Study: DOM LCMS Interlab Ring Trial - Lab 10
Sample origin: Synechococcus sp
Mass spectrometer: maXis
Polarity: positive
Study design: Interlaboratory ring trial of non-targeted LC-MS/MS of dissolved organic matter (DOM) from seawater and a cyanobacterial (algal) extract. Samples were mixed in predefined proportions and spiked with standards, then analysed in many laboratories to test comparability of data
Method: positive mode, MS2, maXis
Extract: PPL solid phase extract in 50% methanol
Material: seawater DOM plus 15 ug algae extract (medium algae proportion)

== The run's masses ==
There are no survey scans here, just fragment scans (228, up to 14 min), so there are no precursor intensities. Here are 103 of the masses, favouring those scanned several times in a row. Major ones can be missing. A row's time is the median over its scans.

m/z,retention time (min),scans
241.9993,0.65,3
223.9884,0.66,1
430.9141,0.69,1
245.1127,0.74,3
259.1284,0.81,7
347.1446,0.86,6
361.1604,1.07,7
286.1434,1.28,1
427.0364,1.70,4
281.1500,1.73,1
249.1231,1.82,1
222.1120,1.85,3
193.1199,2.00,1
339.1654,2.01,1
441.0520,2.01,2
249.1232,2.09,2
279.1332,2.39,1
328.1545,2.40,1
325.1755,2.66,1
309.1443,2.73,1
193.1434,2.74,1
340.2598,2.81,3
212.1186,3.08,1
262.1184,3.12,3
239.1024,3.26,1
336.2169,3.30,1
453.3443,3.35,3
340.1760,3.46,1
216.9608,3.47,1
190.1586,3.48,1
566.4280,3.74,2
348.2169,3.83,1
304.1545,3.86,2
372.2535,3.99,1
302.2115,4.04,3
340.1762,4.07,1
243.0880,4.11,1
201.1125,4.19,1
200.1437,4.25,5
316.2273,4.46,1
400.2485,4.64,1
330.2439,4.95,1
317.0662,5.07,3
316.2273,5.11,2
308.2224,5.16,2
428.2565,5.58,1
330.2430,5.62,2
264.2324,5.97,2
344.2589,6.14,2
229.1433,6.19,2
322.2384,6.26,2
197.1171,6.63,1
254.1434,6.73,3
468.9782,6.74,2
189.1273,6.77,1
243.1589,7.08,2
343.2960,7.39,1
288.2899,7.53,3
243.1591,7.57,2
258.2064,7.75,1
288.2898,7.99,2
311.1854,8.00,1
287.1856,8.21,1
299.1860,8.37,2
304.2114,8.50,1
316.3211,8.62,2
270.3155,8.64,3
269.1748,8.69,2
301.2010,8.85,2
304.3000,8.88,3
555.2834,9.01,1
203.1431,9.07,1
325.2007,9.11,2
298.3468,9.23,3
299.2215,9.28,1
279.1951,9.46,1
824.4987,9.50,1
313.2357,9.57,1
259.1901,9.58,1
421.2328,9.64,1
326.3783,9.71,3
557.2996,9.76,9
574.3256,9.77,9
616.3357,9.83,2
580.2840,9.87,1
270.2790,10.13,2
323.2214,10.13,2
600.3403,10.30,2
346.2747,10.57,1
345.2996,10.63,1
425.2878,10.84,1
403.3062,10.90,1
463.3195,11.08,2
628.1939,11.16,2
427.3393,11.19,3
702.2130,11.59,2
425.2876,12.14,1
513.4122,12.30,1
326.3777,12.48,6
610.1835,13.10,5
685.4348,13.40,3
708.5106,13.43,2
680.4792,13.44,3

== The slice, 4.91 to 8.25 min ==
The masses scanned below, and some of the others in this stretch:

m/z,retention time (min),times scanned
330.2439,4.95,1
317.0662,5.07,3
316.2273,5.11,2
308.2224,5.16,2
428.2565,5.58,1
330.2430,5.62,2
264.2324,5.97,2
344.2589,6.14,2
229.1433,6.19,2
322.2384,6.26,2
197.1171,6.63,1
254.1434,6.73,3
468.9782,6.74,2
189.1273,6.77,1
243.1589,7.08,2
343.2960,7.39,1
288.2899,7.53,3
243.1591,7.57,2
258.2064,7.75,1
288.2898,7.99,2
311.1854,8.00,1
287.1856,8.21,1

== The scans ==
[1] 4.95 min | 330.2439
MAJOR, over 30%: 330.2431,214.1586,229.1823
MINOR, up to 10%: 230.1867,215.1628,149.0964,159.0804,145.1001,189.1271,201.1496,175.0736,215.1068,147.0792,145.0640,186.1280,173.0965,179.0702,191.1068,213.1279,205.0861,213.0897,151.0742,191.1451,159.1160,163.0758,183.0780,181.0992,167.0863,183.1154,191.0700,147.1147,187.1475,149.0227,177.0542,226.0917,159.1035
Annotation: Tentative composition C21H32NO2+. This scan alone may not settle the call. Estimated probability 0.73.
Peak assignments:
  330.2431 C21H32NO2+ precursor
  229.1823 C16H23N+•
  215.1068 C14H15O2+
  214.1586 C15H20N+
  189.1271 C13H17O+
  159.0804 C11H11O+
  149.0964 C10H13O+
  147.0792 C10H11O+
  145.1001 C11H13+
  145.0640 C10H9O+

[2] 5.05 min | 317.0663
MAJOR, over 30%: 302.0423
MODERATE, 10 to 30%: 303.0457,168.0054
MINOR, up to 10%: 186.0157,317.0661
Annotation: The ion is C16H13O7+. Estimated probability 1.00.
Peak assignments:
  317.0661 C16H13O7+ precursor
  302.0423 C15H10O7+•
  168.0054 C7H4O5+•

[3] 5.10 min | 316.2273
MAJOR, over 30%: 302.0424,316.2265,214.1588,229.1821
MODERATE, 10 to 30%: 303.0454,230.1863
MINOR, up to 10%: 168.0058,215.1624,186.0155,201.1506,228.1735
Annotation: Tentative composition C20H30NO2+. The call may need more than this one scan. Estimated probability 0.55.
Peak assignments:
  316.2265 C20H30NO2+ precursor
  229.1821 C16H23N+•
  214.1588 C15H20N+

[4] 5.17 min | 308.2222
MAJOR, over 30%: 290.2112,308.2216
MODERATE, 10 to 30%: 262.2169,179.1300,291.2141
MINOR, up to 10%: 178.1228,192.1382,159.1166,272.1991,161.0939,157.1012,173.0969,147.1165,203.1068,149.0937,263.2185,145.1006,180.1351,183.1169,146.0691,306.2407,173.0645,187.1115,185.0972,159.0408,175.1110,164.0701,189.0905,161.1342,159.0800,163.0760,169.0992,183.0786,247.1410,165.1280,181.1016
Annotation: C18H30NO3+; most likely C18H29NO3 as [M+H]+. No structure assigned. Estimated probability 0.74.
Possible structures for C18H29NO3 [M+H]+ (probability):
  O=C(O)CC1(CN2CC3(CCCCC3)CC2=O)CCCCC1: 0.10
  something else: 0.90
Peak assignments:
  308.2216 C18H30NO3+ precursor
  290.2112 C18H28NO2+
  272.1991 C18H26NO+
  262.2169 C17H28NO+
  192.1382 C12H18NO+
  179.1300 C11H17NO+•
  178.1228 C11H16NO+
  159.1166 C12H15+
  157.1012 C12H13+
  147.1165 C11H15+
  145.1006 C11H13+

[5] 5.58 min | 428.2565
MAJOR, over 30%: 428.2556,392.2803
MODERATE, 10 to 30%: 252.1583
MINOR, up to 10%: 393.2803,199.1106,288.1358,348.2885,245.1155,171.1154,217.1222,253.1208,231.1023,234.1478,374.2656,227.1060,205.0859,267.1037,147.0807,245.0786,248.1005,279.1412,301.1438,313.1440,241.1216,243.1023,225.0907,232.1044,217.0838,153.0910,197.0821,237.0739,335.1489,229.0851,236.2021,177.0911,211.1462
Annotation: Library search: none. No confident formula. Precursor loses HPO3 to 348.2885. Low-mass fragments fit 171.1154 C13H15+, 153.0910 C9H13O2+.

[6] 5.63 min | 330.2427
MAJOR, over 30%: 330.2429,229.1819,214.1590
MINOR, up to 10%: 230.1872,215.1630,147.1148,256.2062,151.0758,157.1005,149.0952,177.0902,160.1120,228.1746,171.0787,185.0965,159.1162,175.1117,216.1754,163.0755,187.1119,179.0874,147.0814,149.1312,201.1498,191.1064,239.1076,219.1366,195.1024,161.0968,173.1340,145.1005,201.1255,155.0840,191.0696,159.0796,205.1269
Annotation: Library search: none. Tentative formulas, best first: C21H32NO2+ 0.78. Top candidate: [M+H]+ of C21H31NO2. If C21H32NO2+: peaks explained: 256.2062 C18H26N+, 228.1746 C16H22N+, 219.1366 C14H19O2+, 214.1590 C15H20N+, 191.1064 C12H15O2+, 187.1119 C13H15O+, 185.0965 C13H13O+, 177.0902 C11H13O2+, 175.1117 C12H15O+, 163.0755 C10H11O2+, 160.1120 C11H14N+, 159.1162 C12H15+, 157.1005 C12H13+, 151.0758 C9H11O2+, 149.1312 C11H17+, 149.0952 C10H13O+.

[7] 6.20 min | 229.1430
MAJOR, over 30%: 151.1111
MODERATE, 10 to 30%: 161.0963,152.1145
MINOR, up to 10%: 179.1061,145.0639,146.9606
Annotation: C12H21O4+; most likely C12H20O4 as [M+H]+. No structure assigned. Estimated probability 0.91.
Peak assignments:
  179.1061 C11H15O2+
  161.0963 C11H13O+
  151.1111 C10H15O+
  145.0639 C10H9O+

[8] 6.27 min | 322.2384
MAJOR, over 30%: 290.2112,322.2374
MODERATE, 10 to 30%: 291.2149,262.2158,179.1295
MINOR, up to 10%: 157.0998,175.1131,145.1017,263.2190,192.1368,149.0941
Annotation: C19H32NO3+; most likely C19H31NO3 as [M+H]+. No structure assigned. Estimated probability 0.94.
Possible structures for C19H31NO3 [M+H]+ (probability):
  methyl 12-(5-hydroxy-6-methyl-2-pyridinyl)dodecanoate, COC(=O)CCCCCCCCCCCc1ccc(O)c(C)n1: 0.26
  something else: 0.74
Peak assignments:
  322.2374 C19H32NO3+ precursor
  290.2112 C18H28NO2+
  262.2158 C17H28NO+
  179.1295 C11H17NO+•
  157.0998 C12H13+

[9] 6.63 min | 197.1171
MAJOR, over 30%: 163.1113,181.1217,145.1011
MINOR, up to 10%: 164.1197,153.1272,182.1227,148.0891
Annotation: The ion is C11H17O3+.

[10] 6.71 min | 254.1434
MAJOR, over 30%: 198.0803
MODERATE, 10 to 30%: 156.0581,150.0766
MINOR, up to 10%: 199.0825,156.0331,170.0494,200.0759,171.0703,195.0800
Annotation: Neutral formula C11H19N5S ([M+H]+); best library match Irgarol, SMILES CSc1nc(NC2CC2)nc(NC(C)(C)C)n1.
Peak assignments:
  198.0803 C7H12N5S+ (piece *Nc1nc(NC2CC2)nc(SC)n1)
  170.0494 C5H8N5S+
  156.0581 C6H10N3S+
  150.0766 C6H8N5+

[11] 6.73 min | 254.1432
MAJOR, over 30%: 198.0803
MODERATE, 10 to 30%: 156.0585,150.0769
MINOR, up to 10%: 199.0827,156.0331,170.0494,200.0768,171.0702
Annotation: [M+H]+, C11H19N5S, CSc1nc(NC2CC2)nc(NC(C)(C)C)n1, Irgarol [level 2] No standard was run, so an isomer is possible.
Peak assignments:
  198.0803 C7H12N5S+ (piece *Nc1nc(NC2CC2)nc(SC)n1)
  171.0702 C6H11N4S+
  170.0494 C5H8N5S+
  156.0585 C6H10N3S+
  150.0769 C6H8N5+

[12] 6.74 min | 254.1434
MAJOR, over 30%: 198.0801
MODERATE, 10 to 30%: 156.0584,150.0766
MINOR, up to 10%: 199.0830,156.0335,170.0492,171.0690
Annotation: C11H19N5S, seen as [M+H]+. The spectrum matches Irgarol, C1CC1Nc1nc(NC(C)(C)C)nc(SC)n1 (MSI level 2).
Peak assignments:
  198.0801 C7H12N5S+ (piece *Nc1nc(NC2CC2)nc(SC)n1)
  171.0690 C6H11N4S+
  170.0492 C5H8N5S+
  156.0584 C6H10N3S+
  150.0766 C6H8N5+

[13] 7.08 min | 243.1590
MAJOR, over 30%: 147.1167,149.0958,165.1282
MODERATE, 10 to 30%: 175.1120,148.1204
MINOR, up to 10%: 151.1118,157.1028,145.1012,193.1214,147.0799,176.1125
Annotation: C13H23O4+; most likely C13H22O4 as [M+H]+. No structure assigned. Estimated probability 0.94.
Peak assignments:
  193.1214 C12H17O2+
  175.1120 C12H15O+
  151.1118 C10H15O+
  149.0958 C10H13O+
  147.1167 C11H15+
  147.0799 C10H11O+
  145.1012 C11H13+

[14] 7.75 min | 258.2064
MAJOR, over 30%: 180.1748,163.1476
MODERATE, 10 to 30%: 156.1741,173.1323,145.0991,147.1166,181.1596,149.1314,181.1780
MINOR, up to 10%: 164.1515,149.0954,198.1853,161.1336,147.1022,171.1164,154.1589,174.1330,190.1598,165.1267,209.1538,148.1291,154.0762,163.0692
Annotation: C14H28NO3+; most likely C14H27NO3 as [M+H]+. No structure assigned. Estimated probability 0.77.
Peak assignments:
  209.1538 C13H21O2+
  198.1853 C12H24NO+
  180.1748 C12H22N+
  173.1323 C13H17+
  165.1267 C11H17O+
  163.1476 C12H19+
  156.1741 C10H22N+
  154.1589 C10H20N+
  149.1314 C11H17+
  147.1166 C11H15+

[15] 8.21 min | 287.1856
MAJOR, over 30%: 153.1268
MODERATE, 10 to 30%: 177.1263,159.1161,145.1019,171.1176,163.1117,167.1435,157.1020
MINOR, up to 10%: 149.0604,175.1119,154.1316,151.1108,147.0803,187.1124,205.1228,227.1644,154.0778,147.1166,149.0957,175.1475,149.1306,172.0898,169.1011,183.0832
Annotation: Tentative composition C15H27O5+. Another ion of the same compound would help confirm this. Estimated probability 0.87.
Peak assignments:
  227.1644 C13H23O3+
  177.1263 C12H17O+
  175.1475 C13H19+
  175.1119 C12H15O+
  169.1011 C13H13+
  159.1161 C12H15+
  153.1268 C10H17O+
  151.1108 C10H15O+
  149.0957 C10H13O+
  147.1166 C11H15+
  147.0803 C10H11O+

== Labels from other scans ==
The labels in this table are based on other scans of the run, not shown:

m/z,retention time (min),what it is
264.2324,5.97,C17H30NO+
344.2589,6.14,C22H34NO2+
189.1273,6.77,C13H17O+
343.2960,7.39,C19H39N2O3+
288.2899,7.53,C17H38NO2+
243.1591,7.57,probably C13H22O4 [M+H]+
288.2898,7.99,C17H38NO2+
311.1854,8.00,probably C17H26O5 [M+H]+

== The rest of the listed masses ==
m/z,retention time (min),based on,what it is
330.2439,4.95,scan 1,tentatively C21H32NO2+
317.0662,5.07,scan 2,C16H13O7+
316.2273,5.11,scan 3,tentatively C20H30NO2+
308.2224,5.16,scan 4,probably C18H29NO3 [M+H]+
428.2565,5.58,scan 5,unknown
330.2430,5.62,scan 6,unknown
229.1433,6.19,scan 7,probably C12H20O4 [M+H]+
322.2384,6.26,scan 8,probably C19H31NO3 [M+H]+
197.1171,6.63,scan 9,probably C11H17O3+
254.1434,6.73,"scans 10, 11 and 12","putatively Irgarol, C11H19N5S [M+H]+"
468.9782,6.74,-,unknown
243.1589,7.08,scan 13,probably C13H22O4 [M+H]+
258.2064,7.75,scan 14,probably C14H27NO3 [M+H]+
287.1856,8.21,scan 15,tentatively C15H27O5+